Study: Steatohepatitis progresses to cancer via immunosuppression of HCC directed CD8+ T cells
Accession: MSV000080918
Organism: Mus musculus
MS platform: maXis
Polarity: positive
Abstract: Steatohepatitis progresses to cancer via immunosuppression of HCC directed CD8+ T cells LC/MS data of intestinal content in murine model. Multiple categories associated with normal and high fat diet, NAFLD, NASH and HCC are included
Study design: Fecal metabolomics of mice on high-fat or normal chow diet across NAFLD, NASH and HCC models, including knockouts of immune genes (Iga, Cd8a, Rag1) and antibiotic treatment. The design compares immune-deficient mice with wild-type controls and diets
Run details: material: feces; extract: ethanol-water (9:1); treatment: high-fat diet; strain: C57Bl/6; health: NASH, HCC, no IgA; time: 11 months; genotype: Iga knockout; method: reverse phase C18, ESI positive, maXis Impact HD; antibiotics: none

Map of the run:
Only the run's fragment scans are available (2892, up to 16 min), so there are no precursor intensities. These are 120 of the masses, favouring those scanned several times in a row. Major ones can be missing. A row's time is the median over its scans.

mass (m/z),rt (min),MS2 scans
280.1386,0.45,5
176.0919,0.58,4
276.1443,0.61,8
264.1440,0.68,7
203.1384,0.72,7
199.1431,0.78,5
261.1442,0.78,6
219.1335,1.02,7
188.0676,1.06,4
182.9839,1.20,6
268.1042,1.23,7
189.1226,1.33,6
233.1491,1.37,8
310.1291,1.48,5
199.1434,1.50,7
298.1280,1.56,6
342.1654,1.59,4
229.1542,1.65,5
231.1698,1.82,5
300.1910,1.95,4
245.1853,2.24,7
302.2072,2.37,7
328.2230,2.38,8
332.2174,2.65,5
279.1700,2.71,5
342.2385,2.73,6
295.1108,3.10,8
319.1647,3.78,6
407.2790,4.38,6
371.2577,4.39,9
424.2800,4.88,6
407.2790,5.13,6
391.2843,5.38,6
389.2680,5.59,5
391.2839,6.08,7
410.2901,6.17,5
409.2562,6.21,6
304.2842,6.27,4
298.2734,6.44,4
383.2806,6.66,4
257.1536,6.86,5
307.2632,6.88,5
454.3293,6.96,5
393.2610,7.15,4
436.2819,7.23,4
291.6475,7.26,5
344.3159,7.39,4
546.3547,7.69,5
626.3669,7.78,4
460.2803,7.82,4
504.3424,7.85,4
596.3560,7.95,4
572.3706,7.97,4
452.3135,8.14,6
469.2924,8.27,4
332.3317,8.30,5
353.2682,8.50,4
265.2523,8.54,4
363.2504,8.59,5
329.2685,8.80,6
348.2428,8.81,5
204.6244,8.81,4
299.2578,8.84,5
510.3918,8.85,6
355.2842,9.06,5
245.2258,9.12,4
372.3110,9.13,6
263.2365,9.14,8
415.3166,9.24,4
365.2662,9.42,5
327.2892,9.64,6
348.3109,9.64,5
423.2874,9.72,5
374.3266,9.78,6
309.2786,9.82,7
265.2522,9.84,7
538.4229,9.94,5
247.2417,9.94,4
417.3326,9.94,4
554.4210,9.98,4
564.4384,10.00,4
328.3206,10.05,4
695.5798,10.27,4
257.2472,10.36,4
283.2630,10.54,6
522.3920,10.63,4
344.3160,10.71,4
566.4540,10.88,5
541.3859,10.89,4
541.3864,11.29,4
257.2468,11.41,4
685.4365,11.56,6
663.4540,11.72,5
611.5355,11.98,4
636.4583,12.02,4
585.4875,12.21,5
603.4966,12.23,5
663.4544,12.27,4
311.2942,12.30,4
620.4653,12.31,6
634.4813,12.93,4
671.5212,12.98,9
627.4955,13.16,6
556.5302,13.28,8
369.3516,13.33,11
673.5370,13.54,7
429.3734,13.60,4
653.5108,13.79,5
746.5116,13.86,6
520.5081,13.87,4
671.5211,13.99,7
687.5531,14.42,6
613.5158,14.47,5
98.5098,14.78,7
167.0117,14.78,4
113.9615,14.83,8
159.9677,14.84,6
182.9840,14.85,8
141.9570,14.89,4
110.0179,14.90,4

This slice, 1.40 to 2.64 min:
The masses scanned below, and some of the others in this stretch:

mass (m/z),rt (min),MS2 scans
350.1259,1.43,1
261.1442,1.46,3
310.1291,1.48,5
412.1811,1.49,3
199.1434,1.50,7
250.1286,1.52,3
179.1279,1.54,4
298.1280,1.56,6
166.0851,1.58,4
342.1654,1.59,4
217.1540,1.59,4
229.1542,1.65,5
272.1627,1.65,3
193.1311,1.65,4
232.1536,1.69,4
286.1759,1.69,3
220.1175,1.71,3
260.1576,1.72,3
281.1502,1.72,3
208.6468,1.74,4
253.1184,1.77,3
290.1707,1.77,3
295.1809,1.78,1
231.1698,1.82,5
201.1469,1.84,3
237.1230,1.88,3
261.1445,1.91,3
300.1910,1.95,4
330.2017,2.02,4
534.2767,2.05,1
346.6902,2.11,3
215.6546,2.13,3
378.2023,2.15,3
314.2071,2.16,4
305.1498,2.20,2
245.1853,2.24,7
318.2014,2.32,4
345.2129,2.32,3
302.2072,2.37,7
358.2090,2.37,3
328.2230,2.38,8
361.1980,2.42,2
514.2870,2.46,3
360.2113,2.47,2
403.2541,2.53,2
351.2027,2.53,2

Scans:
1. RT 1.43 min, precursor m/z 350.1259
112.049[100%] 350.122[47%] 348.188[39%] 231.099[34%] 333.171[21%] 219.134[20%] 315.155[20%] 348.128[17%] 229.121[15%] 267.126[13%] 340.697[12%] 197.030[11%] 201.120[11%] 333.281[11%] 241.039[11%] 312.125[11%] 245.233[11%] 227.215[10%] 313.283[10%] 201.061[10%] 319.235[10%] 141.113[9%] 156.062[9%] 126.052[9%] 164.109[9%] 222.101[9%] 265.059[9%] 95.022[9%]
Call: Fragments with one fitting formula: 141.113 C6H13N4+, 112.049 C4H6N3O+.

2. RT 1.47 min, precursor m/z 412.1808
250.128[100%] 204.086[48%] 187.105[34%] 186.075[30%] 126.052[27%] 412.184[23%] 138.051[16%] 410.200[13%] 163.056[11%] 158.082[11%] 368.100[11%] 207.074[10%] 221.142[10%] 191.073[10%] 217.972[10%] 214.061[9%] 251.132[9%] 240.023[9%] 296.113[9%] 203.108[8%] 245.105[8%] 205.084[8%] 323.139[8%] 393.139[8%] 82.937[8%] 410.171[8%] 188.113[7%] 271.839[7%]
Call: C16H30NO11+; most likely C16H29NO11 as [M+H]+. No structure assigned. Confidence 0.73.
Peaks: 412.184 C16H30NO11+ precursor; 250.128 C10H20NO6+; 204.086 C8H14NO5+; 186.075 C8H12NO4+
Possible structures for C16H29NO11 [M+H]+ (probability): CCOC1OC(CO)C(O)C(OC2OC(CO)C(O)C(O)C2NC(C)=O)C1O, p=14%; not listed, p=86%

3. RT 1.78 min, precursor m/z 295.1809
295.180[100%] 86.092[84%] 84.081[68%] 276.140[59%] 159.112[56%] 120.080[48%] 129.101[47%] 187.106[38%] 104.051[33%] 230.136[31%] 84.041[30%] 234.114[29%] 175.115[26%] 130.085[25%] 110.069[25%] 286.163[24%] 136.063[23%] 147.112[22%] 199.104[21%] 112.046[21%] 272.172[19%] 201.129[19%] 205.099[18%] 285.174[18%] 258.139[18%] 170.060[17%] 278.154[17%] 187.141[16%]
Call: Neutral losses: NH3 to 278.154. Fragments with one fitting formula: 159.112 C7H15N2O2+, 147.112 C6H15N2O2+, 130.085 C6H12NO2+, 129.101 C6H13N2O+, 120.080 C8H10N+.

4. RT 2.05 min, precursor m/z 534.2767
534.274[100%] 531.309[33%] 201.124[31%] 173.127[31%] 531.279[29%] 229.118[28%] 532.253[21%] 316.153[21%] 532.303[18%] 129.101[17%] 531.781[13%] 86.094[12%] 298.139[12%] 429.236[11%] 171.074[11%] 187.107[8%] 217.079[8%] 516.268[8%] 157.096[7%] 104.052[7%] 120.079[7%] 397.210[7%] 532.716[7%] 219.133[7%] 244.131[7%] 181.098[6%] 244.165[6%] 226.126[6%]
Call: No confident match or formula.

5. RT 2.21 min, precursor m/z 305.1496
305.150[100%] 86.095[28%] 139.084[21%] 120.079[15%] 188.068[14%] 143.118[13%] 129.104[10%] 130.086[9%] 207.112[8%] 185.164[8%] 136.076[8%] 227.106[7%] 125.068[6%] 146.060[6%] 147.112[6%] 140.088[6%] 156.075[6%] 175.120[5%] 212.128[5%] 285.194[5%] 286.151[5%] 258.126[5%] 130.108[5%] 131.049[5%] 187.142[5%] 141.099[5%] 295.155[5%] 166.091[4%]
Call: Fragments with one fitting formula: 147.112 C6H15N2O2+, 143.118 C7H15N2O+, 136.076 C8H10NO+, 130.086 C6H12NO2+.

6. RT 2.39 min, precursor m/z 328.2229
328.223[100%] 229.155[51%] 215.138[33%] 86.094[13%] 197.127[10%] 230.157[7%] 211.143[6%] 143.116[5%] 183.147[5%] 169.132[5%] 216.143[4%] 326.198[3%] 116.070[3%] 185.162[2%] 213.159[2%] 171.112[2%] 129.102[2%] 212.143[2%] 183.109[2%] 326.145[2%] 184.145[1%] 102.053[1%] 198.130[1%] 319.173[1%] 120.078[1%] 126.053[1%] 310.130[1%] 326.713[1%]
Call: Composition C16H30N3O4+; not identified further.

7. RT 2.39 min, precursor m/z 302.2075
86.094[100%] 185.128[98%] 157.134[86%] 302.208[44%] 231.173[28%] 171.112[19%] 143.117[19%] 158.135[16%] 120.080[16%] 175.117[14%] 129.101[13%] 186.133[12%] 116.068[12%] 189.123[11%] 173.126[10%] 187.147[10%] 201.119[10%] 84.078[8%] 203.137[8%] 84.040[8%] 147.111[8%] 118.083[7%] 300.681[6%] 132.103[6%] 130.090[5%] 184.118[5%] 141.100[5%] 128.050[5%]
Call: C14H28N3O4+; most likely C14H27N3O4 as [M+H]+. No structure assigned. A better scan would help confirm this. Confidence 0.93.
Peaks: 302.208 C14H28N3O4+ precursor; 231.173 C14H21N3+•; 203.137 C9H19N2O3+; 189.123 C8H17N2O3+; 185.128 C9H17N2O2+; 171.112 C8H15N2O2+; 157.134 C8H17N2O+; 143.117 C7H15N2O+; 129.101 C6H13N2O+; 120.080 C8H10N+
Possible structures for C14H27N3O4 [M+H]+ (probability): Ala-Leu-Val, CC(C)CC(NC(=O)C(C)N)C(=O)NC(C(=O)O)C(C)C, p=16%; Ala-Ile-Val, CCC(C)C(NC(=O)C(C)N)C(=O)NC(C(=O)O)C(C)C, p=8%; Ala-Val-Leu, CC(C)CC(NC(=O)C(NC(=O)C(C)N)C(C)C)C(=O)O, p=3%; not listed, p=73%

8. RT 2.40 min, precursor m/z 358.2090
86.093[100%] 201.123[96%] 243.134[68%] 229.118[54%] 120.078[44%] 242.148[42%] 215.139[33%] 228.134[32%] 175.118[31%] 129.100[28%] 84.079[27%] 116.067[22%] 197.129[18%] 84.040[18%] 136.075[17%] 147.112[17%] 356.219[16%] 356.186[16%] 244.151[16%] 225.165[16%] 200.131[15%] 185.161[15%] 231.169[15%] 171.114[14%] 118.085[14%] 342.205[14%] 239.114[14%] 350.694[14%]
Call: Fragments with one fitting formula: 147.112 C6H15N2O2+, 136.075 C8H10NO+, 118.085 C5H12NO2+.

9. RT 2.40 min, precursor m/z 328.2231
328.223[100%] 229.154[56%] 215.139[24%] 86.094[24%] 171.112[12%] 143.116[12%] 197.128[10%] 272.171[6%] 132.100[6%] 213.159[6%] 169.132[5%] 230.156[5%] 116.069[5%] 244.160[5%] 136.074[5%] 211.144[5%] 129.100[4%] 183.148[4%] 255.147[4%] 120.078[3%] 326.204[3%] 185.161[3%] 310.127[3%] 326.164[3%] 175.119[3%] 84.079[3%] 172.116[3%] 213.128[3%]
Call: C16H30N3O4+; most likely C16H29N3O4 as [M+H]+. No structure assigned. Confidence 0.96.
Peaks: 328.223 C16H30N3O4+ precursor; 229.154 C11H21N2O3+; 215.139 C10H19N2O3+; 213.159 C11H21N2O2+; 211.144 C11H19N2O2+; 197.128 C10H17N2O2+; 183.148 C10H19N2O+; 171.112 C8H15N2O2+; 169.132 C9H17N2O+; 136.074 C8H10NO+; 132.100 C6H14NO2+
Possible structures for C16H29N3O4 [M+H]+ (probability): CCC(C)C(NC(=O)C1CCCN1C(=O)C(N)C(C)C)C(=O)O, p=24%; Diprotin B, CC(C)CC(NC(=O)C1CCCN1C(=O)C(N)C(C)C)C(=O)O, p=17%; Ile-Pro-Val, CCC(C)C(N)C(=O)N1CCCC1C(=O)NC(C(=O)O)C(C)C, p=7%; not listed, p=52%

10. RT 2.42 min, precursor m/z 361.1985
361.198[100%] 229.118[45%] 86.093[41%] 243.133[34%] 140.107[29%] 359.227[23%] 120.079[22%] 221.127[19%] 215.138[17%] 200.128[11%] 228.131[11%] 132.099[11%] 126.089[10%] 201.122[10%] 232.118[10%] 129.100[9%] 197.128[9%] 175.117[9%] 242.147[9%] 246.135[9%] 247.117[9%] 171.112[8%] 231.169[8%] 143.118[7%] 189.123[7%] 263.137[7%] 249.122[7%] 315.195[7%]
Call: Fragments with one fitting formula: 140.107 C8H14NO+.

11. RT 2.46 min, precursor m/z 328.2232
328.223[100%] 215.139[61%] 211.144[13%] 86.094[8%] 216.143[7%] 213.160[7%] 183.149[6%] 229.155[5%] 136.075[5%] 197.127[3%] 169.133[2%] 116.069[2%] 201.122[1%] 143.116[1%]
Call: Tentatively Ile-Pro-Val, CCC(C)C(N)C(=O)N1CCCC1C(=O)NC(C(=O)O)C(C)C or a related isomer (C16H29N3O4, [M+H]+). Confidence 0.51.
Peaks: 328.223 C16H30N3O4+ precursor; 215.139 C10H19N2O3+; 211.144 C11H19N2O2+; 197.127 C10H17N2O2+; 183.149 C10H19N2O+; 136.075 C8H10NO+
Possible structures for C16H29N3O4 [M+H]+ (probability): Ile-Pro-Val, CCC(C)C(N)C(=O)N1CCCC1C(=O)NC(C(=O)O)C(C)C, p=14%; Leu-Pro-Val, CC(C)CC(N)C(=O)N1CCCC1C(=O)NC(C(=O)O)C(C)C, p=6%; Leu-Val-Pro, CC(C)CC(N)C(=O)NC(C(=O)N1CCCC1C(=O)O)C(C)C, p=3%; not listed, p=77%

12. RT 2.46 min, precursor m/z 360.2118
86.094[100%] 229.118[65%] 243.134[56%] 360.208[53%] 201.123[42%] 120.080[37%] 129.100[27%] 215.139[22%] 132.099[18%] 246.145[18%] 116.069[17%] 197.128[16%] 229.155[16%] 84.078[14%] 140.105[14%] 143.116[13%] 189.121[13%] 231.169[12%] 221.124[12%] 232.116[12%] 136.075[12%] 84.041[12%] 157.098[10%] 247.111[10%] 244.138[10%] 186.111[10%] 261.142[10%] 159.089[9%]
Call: Neutral losses: C5H7NO3 to 231.169. Fragments with one fitting formula: 120.080 C8H10N+.

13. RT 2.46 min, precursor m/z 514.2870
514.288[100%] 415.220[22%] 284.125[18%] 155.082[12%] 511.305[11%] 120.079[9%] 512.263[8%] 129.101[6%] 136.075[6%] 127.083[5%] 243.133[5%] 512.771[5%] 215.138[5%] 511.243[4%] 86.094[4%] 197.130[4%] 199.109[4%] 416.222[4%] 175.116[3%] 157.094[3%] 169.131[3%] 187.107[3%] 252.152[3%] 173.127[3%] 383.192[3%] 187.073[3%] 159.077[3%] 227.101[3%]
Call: C23H40N5O8+; most likely C23H39N5O8 as [M+H]+. No structure assigned. A better scan would help confirm this. Confidence 0.90.
Peaks: 514.288 C23H40N5O8+ precursor; 415.220 C21H29N5O4+•; 284.125 C14H20O6+•; 243.133 C11H19N2O4+; 227.101 C10H15N2O4+; 215.138 C10H19N2O3+; 199.109 C12H13N3+•; 187.107 C8H15N2O3+; 187.073 C10H9N3O+•; 136.075 C8H10NO+; 129.101 C6H13N2O+

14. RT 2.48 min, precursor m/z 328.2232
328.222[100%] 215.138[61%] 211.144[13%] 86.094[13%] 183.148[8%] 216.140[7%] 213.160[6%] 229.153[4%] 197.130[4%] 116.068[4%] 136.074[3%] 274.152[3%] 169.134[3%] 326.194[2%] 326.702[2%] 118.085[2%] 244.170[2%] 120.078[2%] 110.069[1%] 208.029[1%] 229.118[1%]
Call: C16H30N3O4+; most likely C16H29N3O4 as [M+H]+. No structure assigned. A better scan would help confirm this. Confidence 0.93.
Peaks: 328.222 C16H30N3O4+ precursor; 229.153 C11H21N2O3+; 215.138 C10H19N2O3+; 211.144 C11H19N2O2+; 183.148 C10H19N2O+; 169.134 C9H17N2O+; 136.074 C8H10NO+

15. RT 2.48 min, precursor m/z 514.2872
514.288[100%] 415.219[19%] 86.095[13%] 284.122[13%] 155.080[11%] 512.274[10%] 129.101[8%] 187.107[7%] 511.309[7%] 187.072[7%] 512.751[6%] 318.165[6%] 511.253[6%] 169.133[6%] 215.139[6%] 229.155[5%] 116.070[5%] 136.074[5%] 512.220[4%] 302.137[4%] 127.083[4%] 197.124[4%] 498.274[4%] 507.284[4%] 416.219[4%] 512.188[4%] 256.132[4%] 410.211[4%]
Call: Fragments with one fitting formula: 169.133 C9H17N2O+, 116.070 C5H10NO2+.

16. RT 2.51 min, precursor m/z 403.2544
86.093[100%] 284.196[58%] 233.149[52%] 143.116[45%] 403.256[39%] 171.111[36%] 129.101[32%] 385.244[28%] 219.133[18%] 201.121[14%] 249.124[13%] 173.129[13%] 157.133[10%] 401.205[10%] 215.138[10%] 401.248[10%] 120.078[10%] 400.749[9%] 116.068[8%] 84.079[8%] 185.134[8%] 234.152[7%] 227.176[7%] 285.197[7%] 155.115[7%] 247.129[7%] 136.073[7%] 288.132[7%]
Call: C18H35N4O6+; most likely C18H34N4O6 as [M+H]+. No structure assigned. Confidence 0.96.
Peaks: 403.256 C18H35N4O6+ precursor; 284.196 C14H26N3O3+; 247.129 C10H19N2O5+; 233.149 C10H21N2O4+; 219.133 C9H19N2O4+; 215.138 C10H19N2O3+; 171.111 C8H15N2O2+; 157.133 C8H17N2O+; 143.116 C7H15N2O+; 129.101 C6H13N2O+

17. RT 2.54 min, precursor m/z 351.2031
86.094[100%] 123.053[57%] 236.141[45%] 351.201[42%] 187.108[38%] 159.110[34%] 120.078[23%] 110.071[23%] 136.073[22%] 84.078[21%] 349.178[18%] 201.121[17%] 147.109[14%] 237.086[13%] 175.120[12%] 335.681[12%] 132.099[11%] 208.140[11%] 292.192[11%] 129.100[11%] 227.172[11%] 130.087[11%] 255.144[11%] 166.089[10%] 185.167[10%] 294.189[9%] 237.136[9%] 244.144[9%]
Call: Composition C17H27N4O4+; not identified further. A better scan would help confirm this.

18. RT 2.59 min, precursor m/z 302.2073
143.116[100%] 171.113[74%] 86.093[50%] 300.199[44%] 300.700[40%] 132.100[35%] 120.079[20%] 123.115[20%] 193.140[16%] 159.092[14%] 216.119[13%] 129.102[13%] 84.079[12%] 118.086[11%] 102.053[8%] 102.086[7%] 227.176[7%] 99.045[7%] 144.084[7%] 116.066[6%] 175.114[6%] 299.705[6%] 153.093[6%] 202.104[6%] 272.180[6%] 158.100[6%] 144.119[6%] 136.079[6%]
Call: Composition C14H28N3O4+; not identified further. A better scan would help confirm this. Much of the strong signal is not assigned to this ion.

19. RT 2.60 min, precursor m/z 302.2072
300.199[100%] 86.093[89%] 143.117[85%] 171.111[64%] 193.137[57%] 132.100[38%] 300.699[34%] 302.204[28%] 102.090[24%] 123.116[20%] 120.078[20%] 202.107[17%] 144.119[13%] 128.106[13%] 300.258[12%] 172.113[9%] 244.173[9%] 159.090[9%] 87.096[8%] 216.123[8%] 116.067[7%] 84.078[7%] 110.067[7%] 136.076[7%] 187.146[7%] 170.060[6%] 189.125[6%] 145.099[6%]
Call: Tentative composition C14H28N3O4+. A better scan would help confirm this. Much of the strong signal is not assigned to this ion.

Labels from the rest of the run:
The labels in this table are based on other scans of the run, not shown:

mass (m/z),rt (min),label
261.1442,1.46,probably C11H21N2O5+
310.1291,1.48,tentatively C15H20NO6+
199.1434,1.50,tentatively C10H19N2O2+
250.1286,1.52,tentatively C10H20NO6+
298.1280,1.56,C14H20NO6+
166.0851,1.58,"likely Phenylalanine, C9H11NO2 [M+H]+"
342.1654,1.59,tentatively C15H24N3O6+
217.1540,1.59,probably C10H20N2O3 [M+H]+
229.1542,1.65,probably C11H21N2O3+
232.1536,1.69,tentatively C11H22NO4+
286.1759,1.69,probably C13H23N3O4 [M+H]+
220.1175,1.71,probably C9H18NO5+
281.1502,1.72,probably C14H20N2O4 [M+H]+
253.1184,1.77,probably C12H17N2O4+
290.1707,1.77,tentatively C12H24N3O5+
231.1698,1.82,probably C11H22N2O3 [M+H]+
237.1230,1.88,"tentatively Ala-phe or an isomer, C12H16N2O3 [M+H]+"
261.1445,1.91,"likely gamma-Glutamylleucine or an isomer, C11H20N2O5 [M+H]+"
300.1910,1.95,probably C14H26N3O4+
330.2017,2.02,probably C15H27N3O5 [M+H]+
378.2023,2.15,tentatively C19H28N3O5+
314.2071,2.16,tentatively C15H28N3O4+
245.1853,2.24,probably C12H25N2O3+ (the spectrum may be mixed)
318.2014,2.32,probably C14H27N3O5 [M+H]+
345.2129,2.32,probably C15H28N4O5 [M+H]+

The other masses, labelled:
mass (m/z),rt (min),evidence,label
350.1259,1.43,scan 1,unassigned
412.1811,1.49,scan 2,probably C16H29NO11 [M+H]+
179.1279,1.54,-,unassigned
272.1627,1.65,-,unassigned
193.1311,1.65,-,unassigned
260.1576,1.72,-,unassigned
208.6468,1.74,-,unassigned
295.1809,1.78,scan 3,unassigned
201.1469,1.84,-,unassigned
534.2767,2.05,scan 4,unassigned
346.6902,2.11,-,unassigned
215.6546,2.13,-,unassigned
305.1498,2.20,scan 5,unassigned
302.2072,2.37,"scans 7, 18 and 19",probably C14H27N3O4 [M+H]+
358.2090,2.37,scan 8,unassigned
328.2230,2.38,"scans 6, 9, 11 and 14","tentatively Ile-Pro-Val or an isomer, C16H29N3O4 [M+H]+"
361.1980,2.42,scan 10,unassigned
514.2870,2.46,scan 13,probably C23H39N5O8 [M+H]+
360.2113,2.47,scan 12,unassigned
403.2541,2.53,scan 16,probably C18H34N4O6 [M+H]+
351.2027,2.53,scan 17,probably C17H27N4O4+